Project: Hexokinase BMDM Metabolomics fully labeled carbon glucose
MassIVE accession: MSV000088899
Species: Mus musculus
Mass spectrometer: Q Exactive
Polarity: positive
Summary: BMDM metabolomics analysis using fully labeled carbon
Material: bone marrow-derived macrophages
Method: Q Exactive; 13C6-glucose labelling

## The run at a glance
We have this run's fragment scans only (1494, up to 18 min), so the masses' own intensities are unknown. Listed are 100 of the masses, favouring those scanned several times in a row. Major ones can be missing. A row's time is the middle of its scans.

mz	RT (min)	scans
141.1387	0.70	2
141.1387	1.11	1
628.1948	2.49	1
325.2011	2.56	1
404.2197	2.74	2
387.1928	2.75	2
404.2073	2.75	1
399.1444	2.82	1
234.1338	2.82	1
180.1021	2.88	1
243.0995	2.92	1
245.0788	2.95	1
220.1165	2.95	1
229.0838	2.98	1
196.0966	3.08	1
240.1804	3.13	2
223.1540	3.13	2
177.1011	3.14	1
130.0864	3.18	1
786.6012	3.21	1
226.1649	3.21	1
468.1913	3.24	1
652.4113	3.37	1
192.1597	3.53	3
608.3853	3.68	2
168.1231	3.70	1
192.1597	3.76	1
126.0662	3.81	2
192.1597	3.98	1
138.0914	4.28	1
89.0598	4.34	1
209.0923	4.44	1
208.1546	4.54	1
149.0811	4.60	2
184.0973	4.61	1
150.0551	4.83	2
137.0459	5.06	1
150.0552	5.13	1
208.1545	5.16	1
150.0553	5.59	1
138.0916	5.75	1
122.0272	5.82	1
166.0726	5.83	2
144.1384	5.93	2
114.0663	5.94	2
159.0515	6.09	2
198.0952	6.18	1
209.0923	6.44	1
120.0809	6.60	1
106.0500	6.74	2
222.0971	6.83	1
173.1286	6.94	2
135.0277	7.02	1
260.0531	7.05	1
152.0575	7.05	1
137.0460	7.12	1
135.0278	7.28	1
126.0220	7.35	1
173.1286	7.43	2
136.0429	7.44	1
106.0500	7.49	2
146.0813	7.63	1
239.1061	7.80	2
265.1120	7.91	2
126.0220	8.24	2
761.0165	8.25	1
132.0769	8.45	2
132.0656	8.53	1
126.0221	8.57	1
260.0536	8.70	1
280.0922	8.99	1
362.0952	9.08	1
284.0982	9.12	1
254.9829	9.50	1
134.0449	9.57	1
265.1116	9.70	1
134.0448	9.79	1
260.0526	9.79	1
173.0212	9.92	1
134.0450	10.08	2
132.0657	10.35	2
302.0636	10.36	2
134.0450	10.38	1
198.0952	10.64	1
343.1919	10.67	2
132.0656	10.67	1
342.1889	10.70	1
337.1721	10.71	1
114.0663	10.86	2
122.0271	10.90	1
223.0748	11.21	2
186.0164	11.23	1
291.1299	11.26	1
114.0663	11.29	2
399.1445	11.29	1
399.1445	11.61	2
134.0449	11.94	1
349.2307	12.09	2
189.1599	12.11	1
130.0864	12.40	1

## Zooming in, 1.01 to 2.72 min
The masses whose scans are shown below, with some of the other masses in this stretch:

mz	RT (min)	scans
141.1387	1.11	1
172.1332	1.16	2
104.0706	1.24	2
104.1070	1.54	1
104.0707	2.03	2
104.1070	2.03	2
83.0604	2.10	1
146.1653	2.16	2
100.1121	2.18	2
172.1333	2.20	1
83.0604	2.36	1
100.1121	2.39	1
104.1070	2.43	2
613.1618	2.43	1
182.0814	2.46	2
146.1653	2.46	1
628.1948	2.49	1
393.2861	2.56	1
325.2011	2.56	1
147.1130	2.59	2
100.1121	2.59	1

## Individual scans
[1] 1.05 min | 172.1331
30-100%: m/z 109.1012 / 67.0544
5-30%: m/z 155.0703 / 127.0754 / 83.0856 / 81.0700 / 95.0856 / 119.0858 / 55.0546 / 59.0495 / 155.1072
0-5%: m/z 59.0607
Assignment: The ion is C9H18NO2+. Estimated probability 1.00.
Annotated peaks: 155.1072 = C9H15O2+ loss of NH3; 127.0754 = C7H11O2+ loss of C2H7N; 119.0858 = C9H11+ loss of 2 H2O + NH3; 109.1012 = C8H13+ loss of CH5NO2; 95.0856 = C7H11+ loss of C2H7NO2; 83.0856 = C6H11+ loss of C3H7NO2; 81.0700 = C6H9+ loss of C3H9NO2; 67.0544 = C5H7+ loss of C4H11NO2; 59.0495 = C3H7O+ loss of C6H11NO; 55.0546 = C4H7+ loss of C5H11NO2

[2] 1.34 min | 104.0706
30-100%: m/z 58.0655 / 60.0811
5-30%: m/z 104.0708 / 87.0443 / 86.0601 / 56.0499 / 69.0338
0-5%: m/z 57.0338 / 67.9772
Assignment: Likely formula C4H9NO2 ([M+H]+, ion C4H10NO2+). Estimated probability 0.89.
Annotated peaks: 104.0708 = precursor; 87.0443 = C4H7O2+ loss of NH3; 86.0601 = C4H8NO+ loss of H2O; 69.0338 = C4H5O+ loss of H2O + NH3; 60.0811 = C3H10N+ loss of CO2; 58.0655 = C3H8N+ loss of CH2O2; 57.0338 = C3H5O+ loss of CH5NO; 56.0499 = C3H6N+ loss of CH4O2

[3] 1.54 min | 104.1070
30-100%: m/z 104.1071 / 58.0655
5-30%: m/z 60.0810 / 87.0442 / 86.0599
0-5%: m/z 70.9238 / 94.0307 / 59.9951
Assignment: The ion is C5H14NO+. Estimated probability 1.00. Likely class: Organonitrogen compounds.
Annotated peaks: 104.1071 = precursor; 60.0810 = C3H10N+ loss of C2H4O; 58.0655 = C3H8N+ loss of C2H6O

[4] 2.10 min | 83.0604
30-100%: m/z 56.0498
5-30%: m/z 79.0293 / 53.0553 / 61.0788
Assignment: Likely formula C4H6N2 ([M+H]+, ion C4H7N2+). Estimated probability 0.98.
Annotated peaks: 56.0498 = C3H6N+ loss of HCN
Candidates for C4H6N2 [M+H]+, with the chance of each: 41% Fomepizole, Cc1cn[nH]c1; 8% 1-Methylimidazole, Cn1ccnc1; 3% 4-methylimidazole, Cc1cnc[nH]1; 48% something else

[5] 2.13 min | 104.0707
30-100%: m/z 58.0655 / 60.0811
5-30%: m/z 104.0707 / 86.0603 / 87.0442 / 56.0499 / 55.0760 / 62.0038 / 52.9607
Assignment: Likely formula C4H9NO2 ([M+H]+, ion C4H10NO2+). Estimated probability 0.87.
Annotated peaks: 104.0707 = precursor; 87.0442 = C4H7O2+ loss of NH3; 86.0603 = C4H8NO+ loss of H2O; 60.0811 = C3H10N+ loss of CO2; 58.0655 = C3H8N+ loss of CH2O2; 56.0499 = C3H6N+ loss of CH4O2

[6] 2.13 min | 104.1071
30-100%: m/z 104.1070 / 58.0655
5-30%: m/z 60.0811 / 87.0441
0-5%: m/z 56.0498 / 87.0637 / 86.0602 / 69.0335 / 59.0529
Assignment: The ion is C5H14NO+. Estimated probability 1.00. Likely class: Organonitrogen compounds.
Annotated peaks: 104.1070 = precursor; 60.0811 = C3H10N+ loss of C2H4O; 58.0655 = C3H8N+ loss of C2H6O; 56.0498 = C3H6N+

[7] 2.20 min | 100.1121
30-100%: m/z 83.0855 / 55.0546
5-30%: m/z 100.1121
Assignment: The ion is C6H14N+. Estimated probability 1.00. Likely class: Organonitrogen compounds.
Annotated peaks: 100.1121 = precursor; 83.0855 = C6H11+ loss of NH3; 55.0546 = C4H7+ loss of C2H7N

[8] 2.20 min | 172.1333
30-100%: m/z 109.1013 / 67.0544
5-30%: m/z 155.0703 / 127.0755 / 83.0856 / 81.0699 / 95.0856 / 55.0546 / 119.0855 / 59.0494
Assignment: The ion is C9H18NO2+. Estimated probability 1.00.
Annotated peaks: 127.0755 = C7H11O2+ loss of C2H7N; 119.0855 = C9H11+ loss of 2 H2O + NH3; 109.1013 = C8H13+ loss of CH5NO2; 95.0856 = C7H11+ loss of C2H7NO2; 83.0856 = C6H11+ loss of C3H7NO2; 81.0699 = C6H9+ loss of C3H9NO2; 67.0544 = C5H7+ loss of C4H11NO2; 59.0494 = C3H7O+ loss of C6H11NO; 55.0546 = C4H7+ loss of C5H11NO2

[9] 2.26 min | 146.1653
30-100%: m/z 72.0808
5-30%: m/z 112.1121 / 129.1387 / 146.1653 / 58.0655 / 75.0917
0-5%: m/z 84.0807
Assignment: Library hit: spermidine; C7H19N3; [M+H]+; NCCCCNCCCN. Class: Organic nitrogen compounds / Organonitrogen compounds.
Annotated peaks: 146.1653 = precursor; 129.1387 = C7H17N2+ loss of NH3; 75.0917 = C3H11N2+ loss of C4H9N; 72.0808 = C4H10N+ (*CCCCN); 58.0655 = C3H8N+ loss of C4H12N2

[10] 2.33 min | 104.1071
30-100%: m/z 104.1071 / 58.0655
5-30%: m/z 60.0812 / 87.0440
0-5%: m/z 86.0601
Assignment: The ion is C5H14NO+. Estimated probability 1.00. Likely class: Organonitrogen compounds.
Annotated peaks: 104.1071 = precursor; 60.0812 = C3H10N+ loss of C2H4O; 58.0655 = C3H8N+ loss of C2H6O

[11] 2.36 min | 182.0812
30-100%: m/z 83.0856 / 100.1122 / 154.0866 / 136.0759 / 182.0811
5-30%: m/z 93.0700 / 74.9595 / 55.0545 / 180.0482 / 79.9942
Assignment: The ion is C9H12NO3+. Estimated probability 1.00.
Annotated peaks: 182.0811 = precursor; 154.0866 = C8H12NO2+ loss of CO; 136.0759 = C8H10NO+ loss of CH2O2; 93.0700 = C7H9+ loss of C2H3NO3; 83.0856 = C6H11+ loss of C3HNO3; 55.0545 = C4H7+ loss of C5H5NO3
Candidates for C9H11NO3 [M+H]+, with the chance of each: 13% Tyrosine, NC(Cc1ccc(O)cc1)C(=O)O; 5% CC12C(=O)N=C(O)C1C1CCC2O1; 82% something else

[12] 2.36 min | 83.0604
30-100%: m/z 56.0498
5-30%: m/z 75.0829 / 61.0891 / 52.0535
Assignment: Likely formula C4H6N2 ([M+H]+, ion C4H7N2+). Estimated probability 0.98.
Annotated peaks: 56.0498 = C3H6N+ loss of HCN
Candidates for C4H6N2 [M+H]+, with the chance of each: 41% Fomepizole, Cc1cn[nH]c1; 8% 1-Methylimidazole, Cn1ccnc1; 3% 4-methylimidazole, Cc1cnc[nH]1; 48% something else

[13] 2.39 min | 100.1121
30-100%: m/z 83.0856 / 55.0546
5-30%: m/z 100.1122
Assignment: The ion is C6H14N+. Estimated probability 1.00. Likely class: Organonitrogen compounds.
Annotated peaks: 100.1122 = precursor; 83.0856 = C6H11+ loss of NH3; 55.0546 = C4H7+ loss of C2H7N

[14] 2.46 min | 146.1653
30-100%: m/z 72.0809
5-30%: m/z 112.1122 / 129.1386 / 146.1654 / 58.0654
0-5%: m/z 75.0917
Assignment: C7H19N3, seen as [M+H]+. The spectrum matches spermidine, NCCCNCCCCN (MSI level 2). Class: Organonitrogen compounds.
Annotated peaks: 146.1654 = precursor; 129.1386 = C7H17N2+ loss of NH3; 75.0917 = C3H11N2+ loss of C4H9N; 72.0809 = C4H10N+ (*CCCCN); 58.0654 = C3H8N+ loss of C4H12N2

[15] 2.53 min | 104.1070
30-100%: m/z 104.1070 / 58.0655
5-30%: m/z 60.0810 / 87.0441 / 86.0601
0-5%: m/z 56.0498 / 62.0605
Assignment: The ion is C5H14NO+. Estimated probability 1.00. Likely class: Organonitrogen compounds.
Annotated peaks: 104.1070 = precursor; 62.0605 = C2H8NO+ loss of C3H6; 60.0810 = C3H10N+ loss of C2H4O; 58.0655 = C3H8N+ loss of C2H6O; 56.0498 = C3H6N+

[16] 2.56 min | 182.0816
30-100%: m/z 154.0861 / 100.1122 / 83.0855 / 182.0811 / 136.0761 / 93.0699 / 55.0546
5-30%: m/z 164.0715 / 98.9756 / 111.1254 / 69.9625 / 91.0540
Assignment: The ion is C9H12NO3+. Estimated probability 1.00.
Annotated peaks: 182.0811 = precursor; 164.0715 = C9H10NO2+ loss of H2O; 154.0861 = C8H12NO2+ loss of CO; 136.0761 = C8H10NO+ loss of CH2O2; 93.0699 = C7H9+ loss of C2H3NO3; 91.0540 = C7H7+ loss of C2H5NO3; 83.0855 = C6H11+ loss of C3HNO3; 55.0546 = C4H7+ loss of C5H5NO3
Candidates for C9H11NO3 [M+H]+, with the chance of each: 13% Tyrosine, NC(Cc1ccc(O)cc1)C(=O)O; 5% CC12C(=O)N=C(O)C1C1CCC2O1; 82% something else

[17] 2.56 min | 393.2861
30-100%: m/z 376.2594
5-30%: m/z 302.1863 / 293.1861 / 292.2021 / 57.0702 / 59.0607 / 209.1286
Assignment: [M+NH4]+ of C21H33N3O3; best candidate, uncertain: CC(C)(C)C(=O)Nc1cc(NC(=O)C(C)(C)C)cc(NC(=O)C(C)(C)C)c1. Estimated probability 0.65. Likely class: Benzene and substituted derivatives.
Annotated peaks: 376.2594 = C21H34N3O3+ loss of NH3; 293.1861 = C16H25N2O3+ loss of C5H12N2; 292.2021 = C16H26N3O2+ loss of C5H11NO; 209.1286 = C11H17N2O2+ loss of C10H20N2O; 59.0607 = C2H7N2+; 57.0702 = C4H9+
Candidates for C21H33N3O3 [M+NH4]+, with the chance of each: 65% CC(C)(C)C(=O)Nc1cc(NC(=O)C(C)(C)C)cc(NC(=O)C(C)(C)C)c1; 5% N-[3,5-bis(2-methylbutanoylamino)phenyl]-2-methylbutanamide, CCC(C)C(=O)Nc1cc(NC(=O)C(C)CC)cc(NC(=O)C(C)CC)c1; 30% something else

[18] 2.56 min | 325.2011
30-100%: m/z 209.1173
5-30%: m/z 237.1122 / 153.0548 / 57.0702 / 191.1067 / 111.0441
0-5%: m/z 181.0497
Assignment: Likely formula C18H28O5 ([M+H]+, ion C18H29O5+). Estimated probability 0.82.
Annotated peaks: 237.1122 = C13H17O4+ loss of C5H12O; 209.1173 = C12H17O3+ loss of C6H12O2; 191.1067 = C12H15O2+ loss of C6H14O3; 181.0497 = C9H9O4+ loss of C9H20O; 153.0548 = C8H9O3+ loss of C10H20O2; 111.0441 = C6H7O2+; 57.0702 = C4H9+

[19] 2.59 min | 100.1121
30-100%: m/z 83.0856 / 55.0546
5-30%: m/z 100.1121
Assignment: The ion is C6H14N+. Estimated probability 1.00.
Annotated peaks: 100.1121 = precursor; 83.0856 = C6H11+ loss of NH3; 55.0546 = C4H7+ loss of C2H7N

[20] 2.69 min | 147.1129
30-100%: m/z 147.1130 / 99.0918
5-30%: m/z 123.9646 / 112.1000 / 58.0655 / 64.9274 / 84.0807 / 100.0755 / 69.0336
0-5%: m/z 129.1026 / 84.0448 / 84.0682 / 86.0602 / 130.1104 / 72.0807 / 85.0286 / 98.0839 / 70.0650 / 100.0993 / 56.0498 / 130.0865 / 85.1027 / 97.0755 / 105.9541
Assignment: The ion is C6H15N2O2+. Estimated probability 1.00.
Annotated peaks: 147.1130 = precursor; 130.0865 = C6H12NO2+ loss of NH3; 129.1026 = C6H13N2O+ loss of H2O; 100.0755 = C5H10NO+ loss of CH5NO; 99.0918 = C5H11N2+ loss of CH4O2; 97.0755 = C5H9N2+; 86.0602 = C4H8NO+ loss of C2H7NO; 84.0807 = C5H10N+ loss of CH5NO2; 84.0448 = C4H6NO+; 72.0807 = C4H10N+ loss of C2H5NO2; 70.0650 = C4H8N+ loss of C2H7NO2; 69.0336 = C4H5O+; 58.0655 = C3H8N+ loss of C3H7NO2; 56.0498 = C3H6N+ loss of C3H9NO2

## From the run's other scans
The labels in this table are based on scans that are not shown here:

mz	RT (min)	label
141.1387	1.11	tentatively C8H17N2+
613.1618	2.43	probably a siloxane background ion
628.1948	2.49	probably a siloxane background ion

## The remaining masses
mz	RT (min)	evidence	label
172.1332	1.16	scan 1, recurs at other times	C9H18NO2+ (perhaps background, or a peak's tail)
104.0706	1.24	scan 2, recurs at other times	probably C4H9NO2 [M+H]+ (perhaps background, or a peak's tail)
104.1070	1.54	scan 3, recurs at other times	C5H14NO+ (perhaps background, or a peak's tail)
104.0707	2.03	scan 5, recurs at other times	probably C4H9NO2 [M+H]+ (perhaps background, or a peak's tail)
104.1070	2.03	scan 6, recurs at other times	C5H14NO+ (perhaps background, or a peak's tail)
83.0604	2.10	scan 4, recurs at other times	probably C4H6N2 [M+H]+ (perhaps background, or a peak's tail)
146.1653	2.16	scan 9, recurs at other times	putatively spermidine, C7H19N3 [M+H]+ (perhaps background, or a peak's tail)
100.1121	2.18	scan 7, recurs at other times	C6H14N+ (perhaps background, or a peak's tail)
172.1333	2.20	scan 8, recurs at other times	C9H18NO2+ (perhaps background, or a peak's tail)
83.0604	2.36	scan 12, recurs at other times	probably C4H6N2 [M+H]+ (perhaps background, or a peak's tail)
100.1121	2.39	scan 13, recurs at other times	C6H14N+ (perhaps background, or a peak's tail)
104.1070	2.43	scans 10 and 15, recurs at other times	C5H14NO+ (perhaps background, or a peak's tail)
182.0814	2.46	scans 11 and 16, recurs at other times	C9H12NO3+ (perhaps background, or a peak's tail)
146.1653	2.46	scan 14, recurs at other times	putatively spermidine, C7H19N3 [M+H]+ (perhaps background, or a peak's tail)
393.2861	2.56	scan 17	tentatively CC(C)(C)C(=O)Nc1cc(NC(=O)C(C)(C)C)cc(NC(=O)C(C)(C)C)c1, C21H33N3O3 [M+NH4]+, usually a lab contaminant
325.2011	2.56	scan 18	probably C18H28O5 [M+H]+
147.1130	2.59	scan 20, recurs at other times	C6H15N2O2+ (perhaps background, or a peak's tail)
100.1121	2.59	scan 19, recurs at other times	C6H14N+ (perhaps background, or a peak's tail)